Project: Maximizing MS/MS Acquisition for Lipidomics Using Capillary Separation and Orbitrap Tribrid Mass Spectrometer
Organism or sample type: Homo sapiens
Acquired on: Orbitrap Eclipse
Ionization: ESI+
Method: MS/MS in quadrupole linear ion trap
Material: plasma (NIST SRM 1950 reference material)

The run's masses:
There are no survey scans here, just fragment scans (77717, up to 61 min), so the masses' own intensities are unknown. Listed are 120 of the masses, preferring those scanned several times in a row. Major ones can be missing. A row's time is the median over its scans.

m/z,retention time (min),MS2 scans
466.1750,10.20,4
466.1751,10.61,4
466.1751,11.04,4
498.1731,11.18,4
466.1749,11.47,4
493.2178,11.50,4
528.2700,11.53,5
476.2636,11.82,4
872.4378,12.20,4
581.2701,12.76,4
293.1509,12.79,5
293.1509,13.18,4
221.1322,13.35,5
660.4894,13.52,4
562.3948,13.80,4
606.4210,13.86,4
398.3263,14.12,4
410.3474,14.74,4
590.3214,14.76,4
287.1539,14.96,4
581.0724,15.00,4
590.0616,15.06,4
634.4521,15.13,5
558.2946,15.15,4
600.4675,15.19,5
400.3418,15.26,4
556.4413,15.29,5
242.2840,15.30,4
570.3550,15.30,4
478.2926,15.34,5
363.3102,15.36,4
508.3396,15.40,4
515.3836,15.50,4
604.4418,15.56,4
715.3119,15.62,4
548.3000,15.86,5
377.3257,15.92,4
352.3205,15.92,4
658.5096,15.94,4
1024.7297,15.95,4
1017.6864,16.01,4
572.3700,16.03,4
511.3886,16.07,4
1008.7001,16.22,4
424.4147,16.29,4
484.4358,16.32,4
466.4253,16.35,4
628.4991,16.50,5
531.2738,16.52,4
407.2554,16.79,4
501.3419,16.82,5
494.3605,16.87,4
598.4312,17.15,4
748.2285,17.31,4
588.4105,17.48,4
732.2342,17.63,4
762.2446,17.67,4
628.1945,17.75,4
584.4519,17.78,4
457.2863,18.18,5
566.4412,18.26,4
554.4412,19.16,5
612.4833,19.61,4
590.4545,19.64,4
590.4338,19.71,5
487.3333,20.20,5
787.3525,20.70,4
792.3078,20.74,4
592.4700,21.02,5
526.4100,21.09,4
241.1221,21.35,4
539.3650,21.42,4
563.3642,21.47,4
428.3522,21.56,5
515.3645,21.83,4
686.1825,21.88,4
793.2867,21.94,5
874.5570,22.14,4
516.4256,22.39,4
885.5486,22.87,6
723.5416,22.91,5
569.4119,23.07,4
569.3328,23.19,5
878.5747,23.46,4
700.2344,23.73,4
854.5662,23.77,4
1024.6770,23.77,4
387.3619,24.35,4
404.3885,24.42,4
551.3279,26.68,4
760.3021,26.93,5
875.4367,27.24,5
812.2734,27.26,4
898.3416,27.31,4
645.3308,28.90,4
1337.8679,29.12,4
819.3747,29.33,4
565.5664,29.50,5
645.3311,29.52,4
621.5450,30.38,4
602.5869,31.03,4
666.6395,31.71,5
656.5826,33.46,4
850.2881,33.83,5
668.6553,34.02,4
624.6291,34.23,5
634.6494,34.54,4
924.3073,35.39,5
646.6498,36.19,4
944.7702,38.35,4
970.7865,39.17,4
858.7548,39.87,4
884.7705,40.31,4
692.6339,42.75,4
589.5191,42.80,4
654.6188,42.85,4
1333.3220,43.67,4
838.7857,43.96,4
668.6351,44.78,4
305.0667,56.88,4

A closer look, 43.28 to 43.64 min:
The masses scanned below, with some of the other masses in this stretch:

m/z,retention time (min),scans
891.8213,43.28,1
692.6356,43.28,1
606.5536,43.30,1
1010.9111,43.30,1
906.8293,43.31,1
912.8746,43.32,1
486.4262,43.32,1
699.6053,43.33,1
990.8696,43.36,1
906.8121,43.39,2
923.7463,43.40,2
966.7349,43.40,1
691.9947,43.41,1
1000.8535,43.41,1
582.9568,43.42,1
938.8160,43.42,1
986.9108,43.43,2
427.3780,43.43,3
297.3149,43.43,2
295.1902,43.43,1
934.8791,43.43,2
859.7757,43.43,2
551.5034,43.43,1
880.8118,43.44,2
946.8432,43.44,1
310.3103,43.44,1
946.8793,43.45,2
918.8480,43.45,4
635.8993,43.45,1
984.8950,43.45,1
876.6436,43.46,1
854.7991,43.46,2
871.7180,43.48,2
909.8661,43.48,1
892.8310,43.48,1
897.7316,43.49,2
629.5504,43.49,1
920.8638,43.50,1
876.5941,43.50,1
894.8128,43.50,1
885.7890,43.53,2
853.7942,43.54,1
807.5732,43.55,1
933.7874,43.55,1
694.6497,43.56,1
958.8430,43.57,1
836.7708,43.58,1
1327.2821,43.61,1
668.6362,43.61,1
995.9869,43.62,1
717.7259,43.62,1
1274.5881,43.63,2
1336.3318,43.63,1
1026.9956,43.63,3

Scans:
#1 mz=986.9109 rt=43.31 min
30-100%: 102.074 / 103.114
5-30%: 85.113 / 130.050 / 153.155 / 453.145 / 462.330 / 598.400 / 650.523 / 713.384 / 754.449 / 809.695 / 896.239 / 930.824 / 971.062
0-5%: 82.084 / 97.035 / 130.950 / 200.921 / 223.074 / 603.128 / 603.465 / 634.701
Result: Best ion formula, uncertain: C63H120NO6+. Much of the strong signal is not assigned to this ion.

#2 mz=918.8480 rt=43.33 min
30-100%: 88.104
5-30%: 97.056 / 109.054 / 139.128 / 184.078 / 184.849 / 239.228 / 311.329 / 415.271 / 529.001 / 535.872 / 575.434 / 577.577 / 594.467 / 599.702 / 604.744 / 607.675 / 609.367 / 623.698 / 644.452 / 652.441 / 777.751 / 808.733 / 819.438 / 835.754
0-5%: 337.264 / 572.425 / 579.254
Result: Best ion formula, uncertain: C58H112NO6+. Much of the strong signal is not assigned to this ion.

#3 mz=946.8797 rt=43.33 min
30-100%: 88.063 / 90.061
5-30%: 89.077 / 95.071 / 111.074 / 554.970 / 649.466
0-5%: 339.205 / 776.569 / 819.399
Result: Best ion formula, uncertain: C60H116NO6+. Much of the strong signal is not assigned to this ion.

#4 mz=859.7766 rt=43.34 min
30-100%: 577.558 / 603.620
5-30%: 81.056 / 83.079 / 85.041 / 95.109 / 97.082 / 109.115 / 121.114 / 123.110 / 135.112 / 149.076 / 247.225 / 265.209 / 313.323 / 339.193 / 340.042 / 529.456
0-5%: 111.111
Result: Best ion formula, uncertain: C55H103O6+. This scan alone may not settle the call.

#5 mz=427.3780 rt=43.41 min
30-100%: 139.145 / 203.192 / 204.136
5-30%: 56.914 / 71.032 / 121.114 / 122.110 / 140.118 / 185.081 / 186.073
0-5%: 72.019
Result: Ion formula C26H51O4+; adduct and structure open. This scan alone may not settle the call. Much of the strong signal is not assigned to this ion.

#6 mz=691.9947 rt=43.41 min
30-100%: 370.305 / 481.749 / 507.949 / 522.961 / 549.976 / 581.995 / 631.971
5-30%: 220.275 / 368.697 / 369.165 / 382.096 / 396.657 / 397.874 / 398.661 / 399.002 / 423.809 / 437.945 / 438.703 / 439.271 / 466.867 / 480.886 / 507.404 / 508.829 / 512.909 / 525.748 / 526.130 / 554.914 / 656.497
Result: Reads as inorganic or metal-containing ion. (p = 0.65)

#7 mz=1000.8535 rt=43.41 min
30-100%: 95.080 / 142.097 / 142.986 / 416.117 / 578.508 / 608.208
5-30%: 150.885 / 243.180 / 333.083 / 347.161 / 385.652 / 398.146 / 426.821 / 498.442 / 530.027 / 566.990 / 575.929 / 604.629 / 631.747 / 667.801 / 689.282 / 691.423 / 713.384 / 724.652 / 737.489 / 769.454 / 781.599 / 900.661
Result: Best ion formula, uncertain: C60H115NNaO8+. This ion alone may not settle the call.

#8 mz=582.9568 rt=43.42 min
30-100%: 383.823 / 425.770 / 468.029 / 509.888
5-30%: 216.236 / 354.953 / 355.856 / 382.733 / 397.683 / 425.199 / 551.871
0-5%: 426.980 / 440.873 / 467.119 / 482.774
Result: Reads as inorganic or metal-containing ion. (p = 0.65)

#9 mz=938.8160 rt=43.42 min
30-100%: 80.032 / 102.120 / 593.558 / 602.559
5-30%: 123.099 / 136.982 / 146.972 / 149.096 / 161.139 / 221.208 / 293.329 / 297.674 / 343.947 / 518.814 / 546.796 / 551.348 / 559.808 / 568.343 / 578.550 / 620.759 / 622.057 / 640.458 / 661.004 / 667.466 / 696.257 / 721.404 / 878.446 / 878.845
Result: Best ion formula, uncertain: C60H108NO6+. Much of the strong signal is not assigned to this ion.

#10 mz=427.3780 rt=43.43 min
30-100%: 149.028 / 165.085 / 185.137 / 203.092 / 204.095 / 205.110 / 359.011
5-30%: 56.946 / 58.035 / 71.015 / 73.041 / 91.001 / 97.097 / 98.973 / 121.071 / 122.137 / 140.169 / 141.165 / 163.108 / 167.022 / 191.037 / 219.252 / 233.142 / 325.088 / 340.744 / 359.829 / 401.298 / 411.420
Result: Ion formula C26H51O4+; adduct and structure open. This scan alone may not settle the call. Much of the strong signal is not assigned to this ion.

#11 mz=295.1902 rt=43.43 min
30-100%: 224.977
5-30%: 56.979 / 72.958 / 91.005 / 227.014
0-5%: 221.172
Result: Reads as siloxane background ion. This scan alone may not settle the call. (p = 0.93)

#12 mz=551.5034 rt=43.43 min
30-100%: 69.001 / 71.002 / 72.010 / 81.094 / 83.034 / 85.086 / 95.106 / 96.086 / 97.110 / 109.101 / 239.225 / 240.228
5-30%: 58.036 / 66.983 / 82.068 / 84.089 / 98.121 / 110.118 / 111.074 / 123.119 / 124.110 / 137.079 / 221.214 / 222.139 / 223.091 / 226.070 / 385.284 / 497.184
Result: Best ion formula, uncertain: C35H67O4+. Much of the strong signal is not assigned to this ion.

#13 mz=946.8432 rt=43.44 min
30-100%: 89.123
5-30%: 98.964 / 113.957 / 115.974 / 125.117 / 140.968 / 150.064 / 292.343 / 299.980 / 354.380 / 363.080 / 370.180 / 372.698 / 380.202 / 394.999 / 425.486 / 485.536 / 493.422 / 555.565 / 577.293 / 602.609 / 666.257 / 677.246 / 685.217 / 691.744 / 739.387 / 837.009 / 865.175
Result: Best ion formula, uncertain: C59H112NO7+. This ion alone may not settle the call. Much of the strong signal is not assigned to this ion.

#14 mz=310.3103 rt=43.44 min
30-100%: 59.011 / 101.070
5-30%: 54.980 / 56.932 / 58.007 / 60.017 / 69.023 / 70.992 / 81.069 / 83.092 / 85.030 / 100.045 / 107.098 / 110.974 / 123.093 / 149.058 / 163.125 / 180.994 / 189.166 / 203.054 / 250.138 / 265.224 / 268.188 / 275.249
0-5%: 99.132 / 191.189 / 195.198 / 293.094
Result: Best ion formula, uncertain: C20H40NO+. Much of the strong signal is not assigned to this ion.

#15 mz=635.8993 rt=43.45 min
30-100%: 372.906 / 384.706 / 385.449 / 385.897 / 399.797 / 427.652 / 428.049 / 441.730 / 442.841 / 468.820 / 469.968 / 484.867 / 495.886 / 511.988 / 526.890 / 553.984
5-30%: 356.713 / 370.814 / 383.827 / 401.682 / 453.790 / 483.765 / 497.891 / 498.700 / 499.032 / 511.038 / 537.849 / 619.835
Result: Reads as inorganic or metal-containing ion. (p = 0.65)

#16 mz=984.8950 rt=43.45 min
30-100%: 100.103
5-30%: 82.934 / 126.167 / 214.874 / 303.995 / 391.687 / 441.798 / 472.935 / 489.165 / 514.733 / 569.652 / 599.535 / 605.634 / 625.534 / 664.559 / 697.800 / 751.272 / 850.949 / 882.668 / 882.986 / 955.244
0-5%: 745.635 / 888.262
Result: Best ion formula, uncertain: C63H118NO6+. Much of the strong signal is not assigned to this ion.

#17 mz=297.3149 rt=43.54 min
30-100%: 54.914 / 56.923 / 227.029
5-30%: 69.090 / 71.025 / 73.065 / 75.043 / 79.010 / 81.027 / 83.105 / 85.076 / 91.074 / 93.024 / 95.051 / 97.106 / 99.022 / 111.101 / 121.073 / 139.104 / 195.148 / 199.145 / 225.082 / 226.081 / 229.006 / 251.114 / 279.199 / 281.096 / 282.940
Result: Unknown.

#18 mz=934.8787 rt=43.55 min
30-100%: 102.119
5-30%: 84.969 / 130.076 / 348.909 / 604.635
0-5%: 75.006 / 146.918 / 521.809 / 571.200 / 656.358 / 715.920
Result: Best ion formula, uncertain: C59H116NO6+. Much of the strong signal is not assigned to this ion.

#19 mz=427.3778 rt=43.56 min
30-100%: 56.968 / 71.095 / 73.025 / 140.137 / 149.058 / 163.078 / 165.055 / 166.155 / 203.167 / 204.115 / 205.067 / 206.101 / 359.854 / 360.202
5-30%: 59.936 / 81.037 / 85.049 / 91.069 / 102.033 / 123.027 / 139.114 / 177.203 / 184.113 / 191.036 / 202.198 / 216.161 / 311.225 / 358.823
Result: Best ion formula, uncertain: C26H51O4+. Much of the strong signal is not assigned to this ion.

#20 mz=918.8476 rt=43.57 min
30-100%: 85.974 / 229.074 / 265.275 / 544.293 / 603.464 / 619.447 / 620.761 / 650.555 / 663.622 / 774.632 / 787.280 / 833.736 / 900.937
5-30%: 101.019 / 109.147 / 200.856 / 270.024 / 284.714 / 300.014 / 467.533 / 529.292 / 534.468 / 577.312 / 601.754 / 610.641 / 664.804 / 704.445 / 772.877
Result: Best ion formula, uncertain: C58H112NO6+. Much of the strong signal is not assigned to this ion.

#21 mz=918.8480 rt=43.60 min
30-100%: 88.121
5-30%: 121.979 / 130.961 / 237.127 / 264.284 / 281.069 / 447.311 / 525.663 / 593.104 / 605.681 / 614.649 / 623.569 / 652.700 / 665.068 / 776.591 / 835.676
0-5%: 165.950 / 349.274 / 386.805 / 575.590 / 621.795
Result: Best ion formula, uncertain: C58H112NO6+. Much of the strong signal is not assigned to this ion.

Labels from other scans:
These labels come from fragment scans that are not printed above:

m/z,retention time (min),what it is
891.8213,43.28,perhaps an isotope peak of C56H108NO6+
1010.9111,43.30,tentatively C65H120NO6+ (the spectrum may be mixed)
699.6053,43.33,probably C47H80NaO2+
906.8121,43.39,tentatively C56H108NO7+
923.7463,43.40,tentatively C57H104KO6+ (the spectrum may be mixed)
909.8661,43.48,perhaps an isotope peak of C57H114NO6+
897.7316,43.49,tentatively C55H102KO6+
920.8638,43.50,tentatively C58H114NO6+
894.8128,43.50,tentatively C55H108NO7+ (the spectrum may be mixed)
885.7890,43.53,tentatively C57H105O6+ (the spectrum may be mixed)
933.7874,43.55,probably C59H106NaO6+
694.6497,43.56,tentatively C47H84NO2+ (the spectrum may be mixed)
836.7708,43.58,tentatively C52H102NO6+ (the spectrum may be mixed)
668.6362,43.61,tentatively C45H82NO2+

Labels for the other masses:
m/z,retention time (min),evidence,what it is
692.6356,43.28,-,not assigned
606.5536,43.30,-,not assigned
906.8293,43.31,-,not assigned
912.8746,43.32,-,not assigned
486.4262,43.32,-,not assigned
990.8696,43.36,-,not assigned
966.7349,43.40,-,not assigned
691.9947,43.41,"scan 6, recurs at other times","probably an inorganic or metal-containing ion (perhaps background, or a peak's tail)"
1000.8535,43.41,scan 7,tentatively C60H115NNaO8+
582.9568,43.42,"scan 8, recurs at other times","probably an inorganic or metal-containing ion (perhaps background, or a peak's tail)"
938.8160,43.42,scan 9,tentatively C60H108NO6+ (the spectrum may be mixed)
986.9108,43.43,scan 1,tentatively C63H120NO6+ (the spectrum may be mixed)
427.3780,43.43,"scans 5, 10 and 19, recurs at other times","probably C26H51O4+ (the spectrum may be mixed) (perhaps background, or a peak's tail)"
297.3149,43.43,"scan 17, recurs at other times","not assigned (perhaps background, or a peak's tail)"
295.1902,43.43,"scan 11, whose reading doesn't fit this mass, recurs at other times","not assigned (perhaps background, or a peak's tail)"
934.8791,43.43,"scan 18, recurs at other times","tentatively C59H116NO6+ (the spectrum may be mixed) (perhaps background, or a peak's tail)"
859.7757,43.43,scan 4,tentatively C55H103O6+
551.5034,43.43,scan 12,tentatively C35H67O4+ (the spectrum may be mixed)
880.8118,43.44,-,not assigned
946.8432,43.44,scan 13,tentatively C59H112NO7+ (the spectrum may be mixed)
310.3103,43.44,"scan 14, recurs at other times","tentatively C20H40NO+ (the spectrum may be mixed) (perhaps background, or a peak's tail)"
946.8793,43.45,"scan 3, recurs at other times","tentatively C60H116NO6+ (the spectrum may be mixed) (perhaps background, or a peak's tail)"
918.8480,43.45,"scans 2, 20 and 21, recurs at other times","tentatively C58H112NO6+ (the spectrum may be mixed) (perhaps background, or a peak's tail)"
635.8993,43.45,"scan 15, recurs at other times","probably an inorganic or metal-containing ion (perhaps background, or a peak's tail)"
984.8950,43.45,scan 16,tentatively C63H118NO6+ (the spectrum may be mixed)
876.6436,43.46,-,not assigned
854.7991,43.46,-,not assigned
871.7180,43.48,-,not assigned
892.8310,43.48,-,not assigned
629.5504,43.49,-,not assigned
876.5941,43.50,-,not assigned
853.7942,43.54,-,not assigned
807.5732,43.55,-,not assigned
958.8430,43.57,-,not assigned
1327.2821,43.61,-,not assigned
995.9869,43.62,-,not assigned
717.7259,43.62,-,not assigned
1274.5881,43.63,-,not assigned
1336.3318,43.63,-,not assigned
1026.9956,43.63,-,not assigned